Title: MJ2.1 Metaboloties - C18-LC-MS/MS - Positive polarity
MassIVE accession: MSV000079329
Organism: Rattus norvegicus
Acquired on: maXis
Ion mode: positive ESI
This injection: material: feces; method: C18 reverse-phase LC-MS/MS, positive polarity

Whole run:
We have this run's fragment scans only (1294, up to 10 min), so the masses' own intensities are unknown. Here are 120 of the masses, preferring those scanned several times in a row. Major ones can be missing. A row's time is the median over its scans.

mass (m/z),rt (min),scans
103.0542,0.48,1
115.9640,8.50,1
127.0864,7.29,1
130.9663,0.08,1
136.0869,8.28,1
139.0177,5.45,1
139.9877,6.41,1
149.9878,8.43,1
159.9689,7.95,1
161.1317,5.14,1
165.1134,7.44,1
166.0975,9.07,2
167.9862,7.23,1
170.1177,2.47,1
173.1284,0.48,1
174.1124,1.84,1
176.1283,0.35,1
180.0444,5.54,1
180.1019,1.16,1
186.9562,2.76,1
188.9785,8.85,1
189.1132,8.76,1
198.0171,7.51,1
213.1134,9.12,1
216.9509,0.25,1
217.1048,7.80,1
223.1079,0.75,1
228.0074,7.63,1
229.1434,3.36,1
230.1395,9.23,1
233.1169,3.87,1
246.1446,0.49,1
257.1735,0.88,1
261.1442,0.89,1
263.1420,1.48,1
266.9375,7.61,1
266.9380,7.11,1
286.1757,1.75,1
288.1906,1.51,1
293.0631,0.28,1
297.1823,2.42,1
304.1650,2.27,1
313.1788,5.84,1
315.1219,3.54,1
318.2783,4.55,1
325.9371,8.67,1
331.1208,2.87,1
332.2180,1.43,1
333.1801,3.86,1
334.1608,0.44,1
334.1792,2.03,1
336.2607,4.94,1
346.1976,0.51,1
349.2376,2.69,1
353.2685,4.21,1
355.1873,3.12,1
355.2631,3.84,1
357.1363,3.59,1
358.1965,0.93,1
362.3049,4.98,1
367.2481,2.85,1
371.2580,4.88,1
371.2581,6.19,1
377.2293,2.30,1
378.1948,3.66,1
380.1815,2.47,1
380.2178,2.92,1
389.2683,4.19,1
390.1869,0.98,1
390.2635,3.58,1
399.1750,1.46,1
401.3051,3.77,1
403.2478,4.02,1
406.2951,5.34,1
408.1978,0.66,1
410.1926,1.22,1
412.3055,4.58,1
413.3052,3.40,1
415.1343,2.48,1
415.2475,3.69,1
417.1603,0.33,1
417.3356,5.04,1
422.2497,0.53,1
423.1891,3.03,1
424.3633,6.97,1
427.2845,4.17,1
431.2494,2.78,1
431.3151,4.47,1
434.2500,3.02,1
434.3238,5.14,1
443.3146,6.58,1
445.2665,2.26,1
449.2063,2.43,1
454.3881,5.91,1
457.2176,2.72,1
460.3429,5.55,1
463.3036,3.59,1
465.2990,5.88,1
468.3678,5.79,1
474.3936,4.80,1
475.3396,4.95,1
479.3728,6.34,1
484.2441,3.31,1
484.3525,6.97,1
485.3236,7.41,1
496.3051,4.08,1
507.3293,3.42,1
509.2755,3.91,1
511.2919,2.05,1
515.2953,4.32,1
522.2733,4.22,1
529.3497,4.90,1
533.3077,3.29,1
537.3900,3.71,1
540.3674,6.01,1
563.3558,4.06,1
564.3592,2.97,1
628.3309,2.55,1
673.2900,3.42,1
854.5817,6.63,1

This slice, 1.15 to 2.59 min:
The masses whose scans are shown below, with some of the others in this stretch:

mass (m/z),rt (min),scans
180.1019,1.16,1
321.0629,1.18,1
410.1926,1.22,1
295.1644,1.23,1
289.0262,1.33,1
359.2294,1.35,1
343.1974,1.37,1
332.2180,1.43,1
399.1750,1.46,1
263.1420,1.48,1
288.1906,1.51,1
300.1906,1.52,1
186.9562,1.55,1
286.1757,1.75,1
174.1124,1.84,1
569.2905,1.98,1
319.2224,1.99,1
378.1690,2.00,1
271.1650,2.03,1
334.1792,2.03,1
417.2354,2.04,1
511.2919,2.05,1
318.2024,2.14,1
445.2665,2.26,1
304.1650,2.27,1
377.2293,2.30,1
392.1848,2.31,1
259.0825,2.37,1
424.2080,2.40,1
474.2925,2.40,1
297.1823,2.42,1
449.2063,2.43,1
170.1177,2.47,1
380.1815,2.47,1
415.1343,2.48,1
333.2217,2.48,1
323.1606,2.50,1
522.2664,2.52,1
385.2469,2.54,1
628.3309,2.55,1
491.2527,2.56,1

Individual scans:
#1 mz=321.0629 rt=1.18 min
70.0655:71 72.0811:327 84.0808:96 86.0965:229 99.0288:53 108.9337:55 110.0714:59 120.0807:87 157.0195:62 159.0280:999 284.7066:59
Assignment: [M+Na]+ of C11H14N4O4S; best candidate, uncertain: 5'-Methylthioinosine, CSCC1OC(n2cnc3c(=O)[nH]cnc32)C(O)C1O.
Assigned peaks:
- 159.0280 C5H4N4NaO+
- 120.0807 C8H10N+
- 110.0714 C5H8N3+
- 86.0965 C5H12N+
- 84.0808 C5H10N+
- 72.0811 C4H10N+
- 70.0655 C4H8N+
Possible structures for C11H14N4O4S [M+Na]+ (probability):
- 5'-Methylthioinosine, CSCC1OC(n2cnc3c(=O)[nH]cnc32)C(O)C1O: 0.52
- CC1(n2cnc3c(=O)[nH]cnc32)OC(CO)C(O)C1S: 0.05
- CSC1OC(Cn2cnc3c(=O)[nH]cnc32)C(O)C1O: 0.04
- not listed: 0.39

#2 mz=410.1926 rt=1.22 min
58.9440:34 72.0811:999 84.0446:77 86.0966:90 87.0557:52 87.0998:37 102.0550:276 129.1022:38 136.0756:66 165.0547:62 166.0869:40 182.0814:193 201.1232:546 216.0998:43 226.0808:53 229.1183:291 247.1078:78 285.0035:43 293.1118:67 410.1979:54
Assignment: C19H28N3O7+; most likely C19H27N3O7 as [M+H]+. No structure assigned. Likely class: Polypeptides.
Assigned peaks:
- 247.1078 C13H15N2O3+
- 229.1183 C10H17N2O4+
- 201.1232 C9H17N2O3+
- 182.0814 C9H12NO3+
- 166.0869 C9H12NO2+
- 165.0547 C9H9O3+
- 136.0756 C8H10NO+
- 102.0550 C4H8NO2+
- 87.0557 C3H7N2O+
- 86.0966 C5H12N+
- 84.0446 C4H6NO+
- 72.0811 C4H10N+
Possible structures for C19H27N3O7 [M+H]+ (probability):
- Val-Glu-Tyr, CC(C)C(N)C(=O)NC(CCC(=O)O)C(=O)NC(Cc1ccc(O)cc1)C(=O)O: 0.44
- Glu-Val-Tyr, CC(C)C(NC(=O)C(N)CCC(=O)O)C(=O)NC(Cc1ccc(O)cc1)C(=O)O: 0.05
- not listed: 0.51

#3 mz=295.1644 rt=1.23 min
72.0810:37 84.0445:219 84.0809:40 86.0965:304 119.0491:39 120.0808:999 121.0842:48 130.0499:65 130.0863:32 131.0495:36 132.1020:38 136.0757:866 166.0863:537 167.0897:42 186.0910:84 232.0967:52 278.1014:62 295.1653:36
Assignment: Tentative: H-Tyr-Leu-OH (C15H22N2O4, [M+H]+), CC(C)CC(NC(=O)C(N)Cc1ccc(O)cc1)C(=O)O, or a close isomer.
Assigned peaks:
- 295.1653 C15H23N2O4+ precursor
- 166.0863 C9H12NO2+
- 136.0757 C8H10NO+
- 132.1020 C6H14NO2+
- 130.0863 C6H12NO2+
- 120.0808 C8H10N+
- 119.0491 C8H7O+
- 86.0965 C5H12N+
- 84.0809 C5H10N+
- 84.0445 C4H6NO+
- 72.0810 C4H10N+

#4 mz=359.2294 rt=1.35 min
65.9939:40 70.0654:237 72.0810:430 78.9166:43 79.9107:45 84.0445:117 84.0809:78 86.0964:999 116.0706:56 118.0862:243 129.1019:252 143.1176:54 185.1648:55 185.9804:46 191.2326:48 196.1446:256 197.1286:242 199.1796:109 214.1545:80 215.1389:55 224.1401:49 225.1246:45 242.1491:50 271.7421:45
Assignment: C16H31N4O5+; most likely C16H30N4O5 as [M+H]+. No structure assigned.
Assigned peaks:
- 242.1491 C11H20N3O3+
- 224.1401 C11H18N3O2+
- 215.1389 C10H19N2O3+
- 214.1545 C10H20N3O2+
- 199.1796 C11H23N2O+
- 197.1286 C10H17N2O2+
- 196.1446 C10H18N3O+
- 185.1648 C10H21N2O+
- 143.1176 C7H15N2O+
- 129.1019 C6H13N2O+
- 118.0862 C5H12NO2+
- 116.0706 C5H10NO2+
- 86.0964 C5H12N+
- 84.0809 C5H10N+
- 84.0445 C4H6NO+
- 72.0810 C4H10N+
- 70.0654 C4H8N+
Possible structures for C16H30N4O5 [M+H]+ (probability):
- Gln-Leu-Val, CC(C)CC(NC(=O)C(N)CCC(N)=O)C(=O)NC(C(=O)O)C(C)C: 0.12
- Gln-Ile-Val, CCC(C)C(NC(=O)C(N)CCC(N)=O)C(=O)NC(C(=O)O)C(C)C: 0.08
- not listed: 0.80

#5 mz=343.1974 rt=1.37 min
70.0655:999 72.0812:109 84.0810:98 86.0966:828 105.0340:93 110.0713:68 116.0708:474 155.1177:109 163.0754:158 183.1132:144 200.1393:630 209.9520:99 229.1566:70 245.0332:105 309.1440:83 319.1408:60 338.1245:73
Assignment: C15H27N4O5+; most likely C15H26N4O5 as [M+H]+. No structure assigned. Likely class: Carboxylic acids and derivatives.
Assigned peaks:
- 200.1393 C9H18N3O2+
- 183.1132 C9H15N2O2+
- 163.0754 C10H11O2+
- 155.1177 C8H15N2O+
- 116.0708 C5H10NO2+
- 110.0713 C5H8N3+
- 105.0340 C7H5O+
- 86.0966 C5H12N+
- 84.0810 C5H10N+
- 72.0812 C4H10N+
- 70.0655 C4H8N+
Possible structures for C15H26N4O5 [M+H]+ (probability):
- Asn-Ile-Pro, CCC(C)C(NC(=O)C(N)CC(N)=O)C(=O)N1CCCC1C(=O)O: 0.11
- Asn-Leu-Pro, CC(C)CC(NC(=O)C(N)CC(N)=O)C(=O)N1CCCC1C(=O)O: 0.06
- not listed: 0.83

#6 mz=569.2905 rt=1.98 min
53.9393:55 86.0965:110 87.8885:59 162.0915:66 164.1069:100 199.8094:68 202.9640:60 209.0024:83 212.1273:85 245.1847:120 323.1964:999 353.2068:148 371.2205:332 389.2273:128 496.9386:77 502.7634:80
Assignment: Precursor loses C6H12O6 to 389.2273, C12H20O10 to 245.1847. Small ions: 164.1069 C10H14NO+, 86.0965 C5H12N+.

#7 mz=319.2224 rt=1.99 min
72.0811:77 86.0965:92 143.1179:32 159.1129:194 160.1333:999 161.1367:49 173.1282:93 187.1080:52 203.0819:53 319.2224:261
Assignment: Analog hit: ValylIsoleucine | CCC(C)C(NC(=O)C(N)C(C)C)C(=O)O | [M+H]+ | delta +88.0524 | +C4H8O2. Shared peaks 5, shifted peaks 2. Formula C15H30N2O5, [M+H]+. The formula is firmer than the structure.
Assigned peaks:
- 319.2224 C15H31N2O5+ precursor
- 160.1333 C8H18NO2+
- 86.0965 C5H12N+
- 72.0811 C4H10N+

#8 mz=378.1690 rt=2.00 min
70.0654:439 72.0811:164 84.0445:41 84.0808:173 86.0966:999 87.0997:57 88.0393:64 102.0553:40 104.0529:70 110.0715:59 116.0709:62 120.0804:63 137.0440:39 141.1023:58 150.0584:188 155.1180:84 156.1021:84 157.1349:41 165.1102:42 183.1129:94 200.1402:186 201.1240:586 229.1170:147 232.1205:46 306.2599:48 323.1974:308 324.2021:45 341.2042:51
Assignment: C15H28N3O6S+; most likely C15H27N3O6S as [M+H]+. No structure assigned.
Assigned peaks:
- 201.1240 C9H17N2O3+
- 200.1402 C9H18N3O2+
- 183.1129 C9H15N2O2+
- 156.1021 C8H14NO2+
- 155.1180 C8H15N2O+
- 150.0584 C5H12NO2S+
- 141.1023 C7H13N2O+
- 120.0804 C8H10N+
- 116.0709 C5H10NO2+
- 110.0715 C5H8N3+
- 104.0529 C4H10NS+
- 102.0553 C4H8NO2+
- 88.0393 C3H6NO2+
- 86.0966 C5H12N+
- 84.0808 C5H10N+
- 84.0445 C4H6NO+
- 72.0811 C4H10N+
- 70.0654 C4H8N+
Possible structures for C15H27N3O6S [M+H]+ (probability):
- Ile-Asp-Met, CCC(C)C(N)C(=O)NC(CC(=O)O)C(=O)NC(CCSC)C(=O)O: 0.07
- Leu-Asp-Met, CSCCC(NC(=O)C(CC(=O)O)NC(=O)C(N)CC(C)C)C(=O)O: 0.04
- not listed: 0.89

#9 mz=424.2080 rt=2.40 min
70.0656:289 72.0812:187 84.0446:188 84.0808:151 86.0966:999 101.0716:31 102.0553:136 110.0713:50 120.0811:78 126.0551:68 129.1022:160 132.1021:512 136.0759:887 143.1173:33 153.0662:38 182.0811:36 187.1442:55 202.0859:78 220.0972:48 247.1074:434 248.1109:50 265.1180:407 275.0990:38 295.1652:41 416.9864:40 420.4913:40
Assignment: Tentatively Glu-Leu-Tyr, CC(C)CC(NC(=O)C(N)CCC(=O)O)C(=O)NC(Cc1ccc(O)cc1)C(=O)O or a related isomer (C20H29N3O7, [M+H]+). Likely class: Polypeptides.
Assigned peaks:
- 295.1652 C15H23N2O4+
- 265.1180 C13H17N2O4+
- 247.1074 C13H15N2O3+
- 220.0972 C12H14NO3+
- 202.0859 C12H12NO2+
- 187.1442 C9H19N2O2+
- 136.0759 C8H10NO+
- 132.1021 C6H14NO2+
- 129.1022 C6H13N2O+
- 126.0551 C6H8NO2+
- 120.0811 C8H10N+
- 110.0713 C5H8N3+
- 102.0553 C4H8NO2+
- 86.0966 C5H12N+
- 84.0808 C5H10N+
- 84.0446 C4H6NO+
- 72.0812 C4H10N+
- 70.0656 C4H8N+

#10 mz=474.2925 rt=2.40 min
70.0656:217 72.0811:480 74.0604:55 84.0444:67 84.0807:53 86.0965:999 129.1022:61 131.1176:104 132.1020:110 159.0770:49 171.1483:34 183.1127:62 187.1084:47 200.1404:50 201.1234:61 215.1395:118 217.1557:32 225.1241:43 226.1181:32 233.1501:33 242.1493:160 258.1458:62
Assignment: Tentative composition C21H40N5O7+. The call may need more than this one scan.
Assigned peaks:
- 258.1458 C11H20N3O4+
- 242.1493 C11H20N3O3+
- 225.1241 C11H17N2O3+
- 215.1395 C10H19N2O3+
- 201.1234 C9H17N2O3+
- 187.1084 C8H15N2O3+
- 183.1127 C9H15N2O2+
- 159.0770 C6H11N2O3+
- 132.1020 C6H14NO2+
- 131.1176 C6H15N2O+
- 129.1022 C6H13N2O+
- 86.0965 C5H12N+
- 84.0807 C5H10N+
- 84.0444 C4H6NO+
- 74.0604 C3H8NO+
- 72.0811 C4H10N+
- 70.0656 C4H8N+

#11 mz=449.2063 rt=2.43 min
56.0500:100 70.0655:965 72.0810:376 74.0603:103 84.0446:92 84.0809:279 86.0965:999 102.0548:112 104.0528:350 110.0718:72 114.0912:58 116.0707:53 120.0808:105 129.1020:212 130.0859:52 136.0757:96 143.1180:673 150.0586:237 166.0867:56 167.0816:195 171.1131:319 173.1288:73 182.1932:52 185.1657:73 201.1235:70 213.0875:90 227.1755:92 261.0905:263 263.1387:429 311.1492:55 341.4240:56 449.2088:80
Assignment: Tentative composition C18H33N4O7S+.
Assigned peaks:
- 449.2088 C18H33N4O7S+ precursor
- 263.1387 C14H19N2O3+
- 261.0905 C10H17N2O4S+
- 227.1755 C12H23N2O2+
- 213.0875 C9H13N2O4+
- 201.1235 C9H17N2O3+
- 185.1657 C10H21N2O+
- 173.1288 C8H17N2O2+
- 171.1131 C8H15N2O2+
- 167.0816 C8H11N2O2+
- 166.0867 C9H12NO2+
- 150.0586 C5H12NO2S+
- 143.1180 C7H15N2O+
- 136.0757 C8H10NO+
- 130.0859 C6H12NO2+
- 129.1020 C6H13N2O+
- 120.0808 C8H10N+
- 116.0707 C5H10NO2+
- 114.0912 C6H12NO+
- 110.0718 C5H8N3+
- 104.0528 C4H10NS+
- 102.0548 C4H8NO2+
- 86.0965 C5H12N+
- 84.0809 C5H10N+
- 84.0446 C4H6NO+
- 74.0603 C3H8NO+
- 72.0810 C4H10N+
- 70.0655 C4H8N+
- 56.0500 C3H6N+

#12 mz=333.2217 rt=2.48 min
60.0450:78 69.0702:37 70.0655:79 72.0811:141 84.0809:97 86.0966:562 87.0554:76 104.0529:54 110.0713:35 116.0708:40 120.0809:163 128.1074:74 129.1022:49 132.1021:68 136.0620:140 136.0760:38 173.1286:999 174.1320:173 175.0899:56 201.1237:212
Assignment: Small ions: 173.1286 C8H17N2O2+, 132.1021 C6H14NO2+, 128.1074 C7H14NO+, 120.0809 C8H10N+, 87.0554 C3H7N2O+, 86.0966 C5H12N+, 84.0809 C5H10N+, 72.0811 C4H10N+, 70.0655 C4H8N+, 60.0450 C2H6NO+. Commonly read as 120.0809 (phenylalanine immonium), 86.0966 (leucine or isoleucine immonium), though other structures fit.

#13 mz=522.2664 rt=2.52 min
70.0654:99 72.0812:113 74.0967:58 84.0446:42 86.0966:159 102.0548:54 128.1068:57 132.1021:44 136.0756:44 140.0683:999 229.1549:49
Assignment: Small ions: 128.1068 C7H14NO+, 102.0548 C4H8NO2+, 86.0966 C5H12N+, 74.0967 C4H12N+, 72.0812 C4H10N+, 70.0654 C4H8N+. Commonly read as 86.0966 (leucine or isoleucine immonium), though other structures fit.

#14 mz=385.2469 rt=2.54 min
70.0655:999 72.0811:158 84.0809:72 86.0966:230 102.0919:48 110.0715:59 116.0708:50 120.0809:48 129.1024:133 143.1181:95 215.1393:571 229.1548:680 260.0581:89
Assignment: Small ions: 143.1181 C7H15N2O+, 129.1024 C6H13N2O+, 110.0715 C5H8N3+, 86.0966 C5H12N+, 84.0809 C5H10N+, 72.0811 C4H10N+, 70.0655 C4H8N+. Commonly read as 86.0966 (leucine or isoleucine immonium), 70.0655 (proline immonium), though other structures fit. Tentative formulas, best first: C23H33N2O3+ 0.16.

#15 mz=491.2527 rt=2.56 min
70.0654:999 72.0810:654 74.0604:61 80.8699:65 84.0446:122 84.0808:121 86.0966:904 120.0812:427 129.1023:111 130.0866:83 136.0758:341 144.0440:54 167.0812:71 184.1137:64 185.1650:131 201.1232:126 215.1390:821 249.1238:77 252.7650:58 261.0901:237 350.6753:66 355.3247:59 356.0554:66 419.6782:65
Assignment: C21H39N4O7S+; most likely C21H38N4O7S as [M+H]+. No structure assigned.
Assigned peaks:
- 249.1238 C13H17N2O3+
- 215.1390 C10H19N2O3+
- 201.1232 C9H17N2O3+
- 185.1650 C10H21N2O+
- 167.0812 C8H11N2O2+
- 144.0440 C9H6NO+
- 136.0758 C8H10NO+
- 130.0866 C6H12NO2+
- 129.1023 C6H13N2O+
- 120.0812 C8H10N+
- 86.0966 C5H12N+
- 84.0808 C5H10N+
- 84.0446 C4H6NO+
- 74.0604 C3H8NO+
- 72.0810 C4H10N+
- 70.0654 C4H8N+

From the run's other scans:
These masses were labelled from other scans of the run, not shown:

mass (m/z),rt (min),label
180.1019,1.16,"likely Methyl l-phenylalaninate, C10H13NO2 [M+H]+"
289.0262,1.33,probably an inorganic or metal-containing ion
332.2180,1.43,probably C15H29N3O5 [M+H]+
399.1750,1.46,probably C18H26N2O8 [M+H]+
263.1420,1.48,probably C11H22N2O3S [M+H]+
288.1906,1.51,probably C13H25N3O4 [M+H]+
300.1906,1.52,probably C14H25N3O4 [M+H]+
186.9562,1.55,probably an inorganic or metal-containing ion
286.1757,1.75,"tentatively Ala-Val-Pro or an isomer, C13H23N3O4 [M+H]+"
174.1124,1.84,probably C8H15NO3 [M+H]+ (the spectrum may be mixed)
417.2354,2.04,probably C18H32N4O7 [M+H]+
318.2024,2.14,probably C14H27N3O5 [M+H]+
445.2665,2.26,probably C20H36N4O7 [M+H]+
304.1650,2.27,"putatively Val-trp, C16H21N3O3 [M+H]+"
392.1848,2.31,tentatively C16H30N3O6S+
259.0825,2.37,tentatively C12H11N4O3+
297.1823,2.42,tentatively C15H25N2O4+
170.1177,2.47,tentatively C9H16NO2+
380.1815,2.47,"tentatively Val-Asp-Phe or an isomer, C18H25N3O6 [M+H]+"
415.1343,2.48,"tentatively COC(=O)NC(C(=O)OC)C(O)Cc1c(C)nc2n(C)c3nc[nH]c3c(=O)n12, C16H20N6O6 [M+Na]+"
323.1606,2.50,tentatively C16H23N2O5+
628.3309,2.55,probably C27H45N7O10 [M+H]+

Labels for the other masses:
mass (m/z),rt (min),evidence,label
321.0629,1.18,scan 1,"tentatively 5'-Methylthioinosine, C11H14N4O4S [M+Na]+"
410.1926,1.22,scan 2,probably C19H27N3O7 [M+H]+
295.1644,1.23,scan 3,"tentatively H-Tyr-Leu-OH or an isomer, C15H22N2O4 [M+H]+"
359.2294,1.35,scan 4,probably C16H30N4O5 [M+H]+
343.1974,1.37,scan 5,probably C15H26N4O5 [M+H]+
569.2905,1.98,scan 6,unknown
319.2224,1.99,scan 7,probably C15H30N2O5 [M+H]+
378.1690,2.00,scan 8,probably C15H27N3O6S [M+H]+
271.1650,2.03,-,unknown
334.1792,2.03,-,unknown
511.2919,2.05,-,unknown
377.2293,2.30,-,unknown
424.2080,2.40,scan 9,"tentatively Glu-Leu-Tyr or an isomer, C20H29N3O7 [M+H]+"
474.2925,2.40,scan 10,tentatively C21H40N5O7+
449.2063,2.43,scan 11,tentatively C18H33N4O7S+
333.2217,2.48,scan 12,unknown
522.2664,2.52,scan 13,unknown
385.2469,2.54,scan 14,unknown
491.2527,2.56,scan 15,probably C21H38N4O7S [M+H]+